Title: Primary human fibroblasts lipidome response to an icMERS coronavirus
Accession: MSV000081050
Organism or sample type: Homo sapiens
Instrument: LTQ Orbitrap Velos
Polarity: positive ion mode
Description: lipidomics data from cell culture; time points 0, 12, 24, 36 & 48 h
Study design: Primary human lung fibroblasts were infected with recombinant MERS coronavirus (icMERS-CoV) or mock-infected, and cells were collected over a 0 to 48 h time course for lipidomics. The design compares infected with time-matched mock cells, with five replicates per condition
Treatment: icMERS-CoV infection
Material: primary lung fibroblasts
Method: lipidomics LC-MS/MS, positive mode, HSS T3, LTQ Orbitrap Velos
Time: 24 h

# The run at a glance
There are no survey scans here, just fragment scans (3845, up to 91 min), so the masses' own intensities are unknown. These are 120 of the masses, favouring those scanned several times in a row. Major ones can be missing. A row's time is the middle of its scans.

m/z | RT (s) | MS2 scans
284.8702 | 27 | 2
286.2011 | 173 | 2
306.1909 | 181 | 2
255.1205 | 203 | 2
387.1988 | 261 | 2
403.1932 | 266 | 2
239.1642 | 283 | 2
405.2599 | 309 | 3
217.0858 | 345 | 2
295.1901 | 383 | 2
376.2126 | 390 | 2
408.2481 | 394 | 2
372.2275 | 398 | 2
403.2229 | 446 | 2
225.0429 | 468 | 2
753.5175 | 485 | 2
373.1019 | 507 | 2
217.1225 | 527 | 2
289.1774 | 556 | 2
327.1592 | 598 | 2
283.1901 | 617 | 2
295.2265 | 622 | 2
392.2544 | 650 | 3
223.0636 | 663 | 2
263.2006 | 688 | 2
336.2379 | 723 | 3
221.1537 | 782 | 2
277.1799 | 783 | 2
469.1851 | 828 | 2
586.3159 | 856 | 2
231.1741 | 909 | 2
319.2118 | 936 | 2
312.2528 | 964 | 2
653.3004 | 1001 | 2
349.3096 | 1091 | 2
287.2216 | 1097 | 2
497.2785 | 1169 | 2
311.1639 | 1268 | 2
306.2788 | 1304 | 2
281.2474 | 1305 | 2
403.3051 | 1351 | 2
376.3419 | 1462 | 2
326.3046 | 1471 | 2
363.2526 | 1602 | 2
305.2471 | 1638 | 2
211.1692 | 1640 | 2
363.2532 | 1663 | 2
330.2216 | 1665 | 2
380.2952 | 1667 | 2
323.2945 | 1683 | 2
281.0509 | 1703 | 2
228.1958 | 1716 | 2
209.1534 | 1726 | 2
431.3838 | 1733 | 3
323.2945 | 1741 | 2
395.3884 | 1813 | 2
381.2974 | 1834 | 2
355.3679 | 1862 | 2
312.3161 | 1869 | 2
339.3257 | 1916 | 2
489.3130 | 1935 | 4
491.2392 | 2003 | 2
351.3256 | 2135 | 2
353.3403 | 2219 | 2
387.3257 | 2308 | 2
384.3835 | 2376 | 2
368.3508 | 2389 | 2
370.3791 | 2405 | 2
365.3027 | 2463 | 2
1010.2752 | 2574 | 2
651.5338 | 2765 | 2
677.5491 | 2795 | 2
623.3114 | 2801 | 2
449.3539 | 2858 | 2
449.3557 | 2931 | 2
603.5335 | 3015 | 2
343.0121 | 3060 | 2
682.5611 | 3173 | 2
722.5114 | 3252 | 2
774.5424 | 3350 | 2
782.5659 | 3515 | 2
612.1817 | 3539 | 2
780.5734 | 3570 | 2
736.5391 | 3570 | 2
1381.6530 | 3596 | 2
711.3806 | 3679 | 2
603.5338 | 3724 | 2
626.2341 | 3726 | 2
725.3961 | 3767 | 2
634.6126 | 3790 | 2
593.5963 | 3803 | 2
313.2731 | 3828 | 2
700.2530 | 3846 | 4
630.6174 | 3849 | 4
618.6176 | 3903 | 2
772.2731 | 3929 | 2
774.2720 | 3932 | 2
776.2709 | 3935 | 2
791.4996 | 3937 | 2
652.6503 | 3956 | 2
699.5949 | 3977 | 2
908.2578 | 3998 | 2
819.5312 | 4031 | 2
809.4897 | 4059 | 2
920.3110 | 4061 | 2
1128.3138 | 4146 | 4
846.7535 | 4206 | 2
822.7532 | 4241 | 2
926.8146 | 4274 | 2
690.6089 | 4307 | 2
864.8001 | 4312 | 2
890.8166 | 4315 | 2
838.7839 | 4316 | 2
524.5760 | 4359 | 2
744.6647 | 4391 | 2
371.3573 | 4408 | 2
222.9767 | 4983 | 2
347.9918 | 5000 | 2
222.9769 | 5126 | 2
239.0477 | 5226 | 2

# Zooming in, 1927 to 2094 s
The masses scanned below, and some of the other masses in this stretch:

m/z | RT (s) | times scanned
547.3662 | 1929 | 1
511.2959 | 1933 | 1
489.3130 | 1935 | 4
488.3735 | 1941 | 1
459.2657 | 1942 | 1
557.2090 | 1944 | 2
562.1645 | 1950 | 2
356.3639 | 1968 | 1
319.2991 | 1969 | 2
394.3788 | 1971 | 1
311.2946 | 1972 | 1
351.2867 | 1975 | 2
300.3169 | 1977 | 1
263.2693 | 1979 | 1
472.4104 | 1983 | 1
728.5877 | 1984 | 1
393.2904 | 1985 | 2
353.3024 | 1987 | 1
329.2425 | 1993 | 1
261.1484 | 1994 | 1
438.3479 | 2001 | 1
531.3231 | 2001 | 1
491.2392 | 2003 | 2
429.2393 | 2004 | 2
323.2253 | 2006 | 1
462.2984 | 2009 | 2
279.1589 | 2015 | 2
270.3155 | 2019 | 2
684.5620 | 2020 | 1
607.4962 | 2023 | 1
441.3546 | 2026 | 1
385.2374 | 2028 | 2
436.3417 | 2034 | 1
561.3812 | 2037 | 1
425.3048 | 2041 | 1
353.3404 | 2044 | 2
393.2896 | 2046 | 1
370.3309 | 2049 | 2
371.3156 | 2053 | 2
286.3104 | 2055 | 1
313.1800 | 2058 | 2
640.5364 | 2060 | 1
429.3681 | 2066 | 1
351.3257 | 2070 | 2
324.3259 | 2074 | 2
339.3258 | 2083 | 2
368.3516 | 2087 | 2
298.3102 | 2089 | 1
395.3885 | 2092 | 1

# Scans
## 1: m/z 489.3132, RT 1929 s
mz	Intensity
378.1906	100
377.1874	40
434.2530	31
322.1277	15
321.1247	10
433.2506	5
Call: The ion is C29H46O4P+. This scan alone may not settle the call. Some main peaks are unassigned, so the spectrum may be mixed.

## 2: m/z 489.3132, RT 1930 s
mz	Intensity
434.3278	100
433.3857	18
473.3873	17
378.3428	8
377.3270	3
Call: The ion is C29H46O4P+. This scan alone may not settle the call. Some main peaks are unassigned, so the spectrum may be mixed.

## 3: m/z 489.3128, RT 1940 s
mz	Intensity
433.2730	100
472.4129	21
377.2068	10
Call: The ion is C29H46O4P+. This scan alone may not settle the call. Some main peaks are unassigned, so the spectrum may be mixed.

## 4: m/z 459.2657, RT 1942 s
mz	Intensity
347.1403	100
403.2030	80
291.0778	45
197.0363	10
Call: Best ion formula, uncertain: C27H40O4P+.
Peak formulas, by exact mass:
- 403.2030: C23H32O4P+ loss of C4H8
- 347.1403: C19H24O4P+ loss of C8H16
- 291.0778: C15H16O4P+ loss of C12H24
- 197.0363: C9H10O3P+

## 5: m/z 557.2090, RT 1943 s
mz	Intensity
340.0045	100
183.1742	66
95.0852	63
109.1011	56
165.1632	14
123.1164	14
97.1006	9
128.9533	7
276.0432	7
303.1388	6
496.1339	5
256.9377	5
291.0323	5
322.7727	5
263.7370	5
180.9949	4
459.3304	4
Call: By mass alone: 165.1632 C12H21+, 123.1164 C9H15+, 109.1011 C8H13+, 97.1006 C7H13+, 95.0852 C7H11+. No confident formula. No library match.

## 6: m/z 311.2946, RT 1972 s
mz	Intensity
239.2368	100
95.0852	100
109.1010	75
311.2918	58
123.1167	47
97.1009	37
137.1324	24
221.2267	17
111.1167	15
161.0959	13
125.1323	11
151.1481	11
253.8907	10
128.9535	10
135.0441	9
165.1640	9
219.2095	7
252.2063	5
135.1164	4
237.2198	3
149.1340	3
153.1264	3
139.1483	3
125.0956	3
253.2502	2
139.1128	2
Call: The ion is C20H39O2+.
Peak formulas, by exact mass:
- 311.2918: C20H39O2+ precursor
- 239.2368: C16H31O+ loss of C4H8O
- 221.2267: C16H29+ loss of C4H10O2
- 165.1640: C12H21+ loss of C8H18O2
- 151.1481: C11H19+ loss of C9H20O2
- 137.1324: C10H17+ loss of C10H22O2
- 135.1164: C10H15+
- 125.1323: C9H17+ loss of C11H22O2
- 123.1167: C9H15+ loss of C11H24O2
- 111.1167: C8H15+
- 109.1010: C8H13+
- 97.1009: C7H13+
- 95.0852: C7H11+

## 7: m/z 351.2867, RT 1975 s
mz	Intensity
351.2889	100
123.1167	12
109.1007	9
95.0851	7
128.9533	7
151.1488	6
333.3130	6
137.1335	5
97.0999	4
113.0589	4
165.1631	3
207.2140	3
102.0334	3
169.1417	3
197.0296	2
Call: By mass alone: 165.1631 C12H21+, 123.1167 C9H15+, 109.1007 C8H13+, 102.0334 C7H4N+, 95.0851 C7H11+. No confident formula. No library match.

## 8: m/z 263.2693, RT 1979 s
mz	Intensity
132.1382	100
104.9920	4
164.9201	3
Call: The ion is C14H35N2O2+.
Peak formulas, by exact mass:
- 132.1382: C7H18NO+ loss of C7H17NO

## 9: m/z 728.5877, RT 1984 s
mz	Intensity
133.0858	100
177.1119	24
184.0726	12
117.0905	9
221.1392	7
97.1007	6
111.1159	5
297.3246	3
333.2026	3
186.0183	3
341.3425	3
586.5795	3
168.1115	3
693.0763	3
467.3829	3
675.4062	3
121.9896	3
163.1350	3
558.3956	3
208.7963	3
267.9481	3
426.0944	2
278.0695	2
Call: Tentatively CCCCCCCCCCCCCCCCCCOCCOCCOCCOCCOCCOCCOCCOCCOCCOCCO or a related isomer (C38H78O11, [M+NH4]+). Likely class: Organooxygen compounds.
Peak formulas, by exact mass:
- 117.0905: C6H13O2+
- 111.1159: C8H15+
- 97.1007: C7H13+
Candidates for C38H78O11 [M+NH4]+, with the chance of each:
- CCCCCCCCCCCCCCCCCCOCCOCCOCCOCCOCCOCCOCCOCCOCCOCCO 0.36
- not listed 0.64

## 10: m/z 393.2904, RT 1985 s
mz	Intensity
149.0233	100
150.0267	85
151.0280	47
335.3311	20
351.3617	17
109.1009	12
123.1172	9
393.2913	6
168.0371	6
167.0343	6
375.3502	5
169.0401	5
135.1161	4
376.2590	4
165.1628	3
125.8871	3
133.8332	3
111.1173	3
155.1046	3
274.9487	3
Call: By mass alone: 123.1172 C9H15+, 109.1009 C8H13+. No confident formula. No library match.

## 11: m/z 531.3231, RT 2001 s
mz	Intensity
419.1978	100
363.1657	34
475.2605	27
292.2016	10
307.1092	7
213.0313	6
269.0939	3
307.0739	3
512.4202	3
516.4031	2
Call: Best ion formula, uncertain: C31H48O5P+.
Peak formulas, by exact mass:
- 475.2605: C27H40O5P+ loss of C4H8
- 419.1978: C23H32O5P+ loss of C8H16
- 307.1092: C16H20O4P+
- 213.0313: C9H10O4P+

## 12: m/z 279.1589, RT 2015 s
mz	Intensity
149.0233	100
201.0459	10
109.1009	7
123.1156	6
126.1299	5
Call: C16H23O4+; most likely C16H22O4 as [M+H]+. No structure assigned.
Peak formulas, by exact mass:
- 149.0233: C8H5O3+ loss of C8H18O
- 109.1009: C8H13+ loss of C8H10O4

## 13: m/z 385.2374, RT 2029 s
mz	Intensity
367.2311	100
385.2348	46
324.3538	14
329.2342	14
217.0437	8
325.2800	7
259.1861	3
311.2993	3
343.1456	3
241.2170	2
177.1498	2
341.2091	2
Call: The ion is C24H33O4+. This scan alone may not settle the call.

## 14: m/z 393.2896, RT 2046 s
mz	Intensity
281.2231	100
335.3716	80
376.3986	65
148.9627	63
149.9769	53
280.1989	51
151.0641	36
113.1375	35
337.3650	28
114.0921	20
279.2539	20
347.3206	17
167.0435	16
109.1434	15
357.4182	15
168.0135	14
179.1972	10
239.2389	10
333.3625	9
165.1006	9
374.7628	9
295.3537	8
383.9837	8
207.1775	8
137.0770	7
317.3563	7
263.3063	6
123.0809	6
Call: By mass alone: 123.0809 C8H11O+. No confident formula. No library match.

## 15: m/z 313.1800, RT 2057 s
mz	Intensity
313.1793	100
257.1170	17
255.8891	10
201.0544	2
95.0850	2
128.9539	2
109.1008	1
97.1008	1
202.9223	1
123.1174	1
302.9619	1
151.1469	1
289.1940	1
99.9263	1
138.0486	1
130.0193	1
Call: The ion is C20H25O3+.
Peak formulas, by exact mass:
- 313.1793: C20H25O3+ precursor
- 257.1170: C16H17O3+ loss of C4H8
- 201.0544: C12H9O3+ loss of C8H16
- 123.1174: C9H15+ loss of C11H10O3
- 109.1008: C8H13+
- 97.1008: C7H13+
- 95.0850: C7H11+

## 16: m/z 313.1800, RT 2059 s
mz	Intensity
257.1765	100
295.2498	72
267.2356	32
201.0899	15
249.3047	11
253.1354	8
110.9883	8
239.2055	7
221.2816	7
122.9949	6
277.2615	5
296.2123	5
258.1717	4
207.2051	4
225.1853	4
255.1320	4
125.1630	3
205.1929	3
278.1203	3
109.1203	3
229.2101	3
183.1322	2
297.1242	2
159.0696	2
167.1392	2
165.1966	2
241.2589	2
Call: The ion is C20H25O3+. This scan alone may not settle the call. Some main peaks are unassigned, so the spectrum may be mixed.

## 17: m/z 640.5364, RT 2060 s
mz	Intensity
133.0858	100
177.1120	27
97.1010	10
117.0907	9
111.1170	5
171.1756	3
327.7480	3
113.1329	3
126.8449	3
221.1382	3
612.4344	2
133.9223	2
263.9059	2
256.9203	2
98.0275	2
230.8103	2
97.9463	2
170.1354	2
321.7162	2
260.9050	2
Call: Tentatively CCCCCCCCCCCCCCCCCCOCCOCCOCCOCCOCCOCCOCCOCCO or a related isomer (C34H70O9, [M+NH4]+).
Peak formulas, by exact mass:
- 117.0907: C6H13O2+
- 111.1170: C8H15+
- 97.1010: C7H13+
Candidates for C34H70O9 [M+NH4]+, with the chance of each:
- CCCCCCCCCCCCCCCCCCOCCOCCOCCOCCOCCOCCOCCOCCO 0.39
- not listed 0.61

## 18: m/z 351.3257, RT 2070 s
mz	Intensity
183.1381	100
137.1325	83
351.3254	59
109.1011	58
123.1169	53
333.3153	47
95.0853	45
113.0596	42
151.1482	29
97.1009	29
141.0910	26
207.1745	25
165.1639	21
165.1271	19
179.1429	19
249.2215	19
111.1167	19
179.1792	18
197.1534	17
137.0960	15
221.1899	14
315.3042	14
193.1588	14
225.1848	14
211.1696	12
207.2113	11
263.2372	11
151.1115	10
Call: The ion is C23H43O2+.
Peak formulas, by exact mass:
- 351.3254: C23H43O2+ precursor
- 333.3153: C23H41O+ loss of H2O
- 315.3042: C23H39+ loss of 2 H2O
- 263.2372: C18H31O+ loss of C5H12O
- 249.2215: C17H29O+ loss of C6H14O
- 225.1848: C14H25O2+ loss of C9H18
- 221.1899: C15H25O+ loss of C8H18O
- 211.1696: C13H23O2+ loss of C10H20
- 207.2113: C15H27+ loss of C8H16O2
- 207.1745: C14H23O+ loss of C9H20O
- 197.1534: C12H21O2+ loss of C11H22
- 193.1588: C13H21O+ loss of C10H22O
- 183.1381: C11H19O2+ loss of C12H24
- 179.1792: C13H23+ loss of C10H20O2
- 179.1429: C12H19O+ loss of C11H24O
- 165.1639: C12H21+ loss of C11H22O2
- 165.1271: C11H17O+ loss of C12H26O
- 151.1482: C11H19+
- 151.1115: C10H15O+
- 141.0910: C8H13O2+
- 137.1325: C10H17+
- 137.0960: C9H13O+
- 123.1169: C9H15+
- 113.0596: C6H9O2+
- 111.1167: C8H15+
- 109.1011: C8H13+
- 97.1009: C7H13+
- 95.0853: C7H11+

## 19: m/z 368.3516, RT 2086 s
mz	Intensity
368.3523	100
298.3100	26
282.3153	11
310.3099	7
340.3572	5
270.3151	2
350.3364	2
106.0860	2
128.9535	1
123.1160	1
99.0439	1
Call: The ion is C23H46NO2+.
Peak formulas, by exact mass:
- 368.3523: C23H46NO2+ precursor
- 340.3572: C22H46NO+ loss of CO
- 310.3099: C20H40NO+ loss of C3H6O
- 298.3100: C19H40NO+ loss of C4H6O
- 282.3153: C19H40N+ loss of C4H6O2
- 270.3151: C18H40N+ loss of C5H6O2
- 106.0860: C4H12NO2+

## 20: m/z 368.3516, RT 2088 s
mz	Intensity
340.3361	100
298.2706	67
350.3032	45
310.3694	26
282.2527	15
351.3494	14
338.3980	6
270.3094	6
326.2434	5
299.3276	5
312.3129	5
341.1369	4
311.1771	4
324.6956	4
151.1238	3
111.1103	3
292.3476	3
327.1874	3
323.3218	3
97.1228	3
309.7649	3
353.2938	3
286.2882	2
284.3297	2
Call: The ion is C23H46NO2+. This scan alone may not settle the call.

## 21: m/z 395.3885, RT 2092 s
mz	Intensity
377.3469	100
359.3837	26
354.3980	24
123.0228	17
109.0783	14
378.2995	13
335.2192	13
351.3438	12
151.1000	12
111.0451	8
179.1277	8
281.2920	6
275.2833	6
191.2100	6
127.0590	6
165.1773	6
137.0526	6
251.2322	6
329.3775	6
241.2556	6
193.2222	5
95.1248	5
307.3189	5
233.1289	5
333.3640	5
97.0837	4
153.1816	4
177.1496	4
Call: Best ion formula, uncertain: C26H51O2+. This scan alone may not settle the call. Some main peaks are unassigned, so the spectrum may be mixed.

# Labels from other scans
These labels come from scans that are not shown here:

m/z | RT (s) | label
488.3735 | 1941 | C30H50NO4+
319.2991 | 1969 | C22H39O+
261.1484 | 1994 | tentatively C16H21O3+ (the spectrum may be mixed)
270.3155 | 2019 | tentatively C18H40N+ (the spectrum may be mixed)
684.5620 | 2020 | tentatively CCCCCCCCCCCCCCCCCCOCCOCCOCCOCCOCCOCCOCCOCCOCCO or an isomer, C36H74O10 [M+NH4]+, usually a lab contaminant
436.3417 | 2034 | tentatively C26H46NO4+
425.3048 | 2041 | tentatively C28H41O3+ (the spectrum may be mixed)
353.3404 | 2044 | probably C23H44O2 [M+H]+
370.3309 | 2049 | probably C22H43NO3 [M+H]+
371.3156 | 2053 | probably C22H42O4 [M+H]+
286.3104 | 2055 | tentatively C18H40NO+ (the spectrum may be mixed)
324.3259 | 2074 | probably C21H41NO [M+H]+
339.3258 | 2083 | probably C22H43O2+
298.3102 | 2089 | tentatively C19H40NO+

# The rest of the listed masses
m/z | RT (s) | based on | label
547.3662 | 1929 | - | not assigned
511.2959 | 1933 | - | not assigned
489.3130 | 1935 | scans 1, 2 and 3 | probably C29H46O4P+ (the spectrum may be mixed)
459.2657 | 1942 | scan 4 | tentatively C27H40O4P+
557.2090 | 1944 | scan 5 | not assigned
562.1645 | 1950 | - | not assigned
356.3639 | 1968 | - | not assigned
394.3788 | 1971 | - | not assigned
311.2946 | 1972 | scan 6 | C20H39O2+
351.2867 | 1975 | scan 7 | not assigned
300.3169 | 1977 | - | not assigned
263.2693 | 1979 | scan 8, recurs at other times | C14H35N2O2+ (perhaps background, or a peak's tail)
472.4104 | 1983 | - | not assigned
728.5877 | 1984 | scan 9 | tentatively CCCCCCCCCCCCCCCCCCOCCOCCOCCOCCOCCOCCOCCOCCOCCOCCO or an isomer, C38H78O11 [M+NH4]+, usually a lab contaminant
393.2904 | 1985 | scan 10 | not assigned
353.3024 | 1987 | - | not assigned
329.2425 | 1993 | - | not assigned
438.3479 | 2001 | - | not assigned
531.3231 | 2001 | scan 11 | tentatively C31H48O5P+
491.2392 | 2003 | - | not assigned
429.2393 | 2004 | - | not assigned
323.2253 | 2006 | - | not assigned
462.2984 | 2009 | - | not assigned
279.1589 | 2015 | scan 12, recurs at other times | probably C16H22O4 [M+H]+ (perhaps background, or a peak's tail)
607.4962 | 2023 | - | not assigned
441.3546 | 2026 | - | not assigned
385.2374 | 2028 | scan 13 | probably C24H33O4+
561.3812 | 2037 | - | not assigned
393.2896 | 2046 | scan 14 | not assigned
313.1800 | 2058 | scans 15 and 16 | C20H25O3+
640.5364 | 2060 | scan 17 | tentatively CCCCCCCCCCCCCCCCCCOCCOCCOCCOCCOCCOCCOCCOCCO or an isomer, C34H70O9 [M+NH4]+, usually a lab contaminant
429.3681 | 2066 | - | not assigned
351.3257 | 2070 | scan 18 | C23H43O2+
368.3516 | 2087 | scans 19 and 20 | C23H46NO2+
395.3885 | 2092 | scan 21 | tentatively C26H51O2+ (the spectrum may be mixed)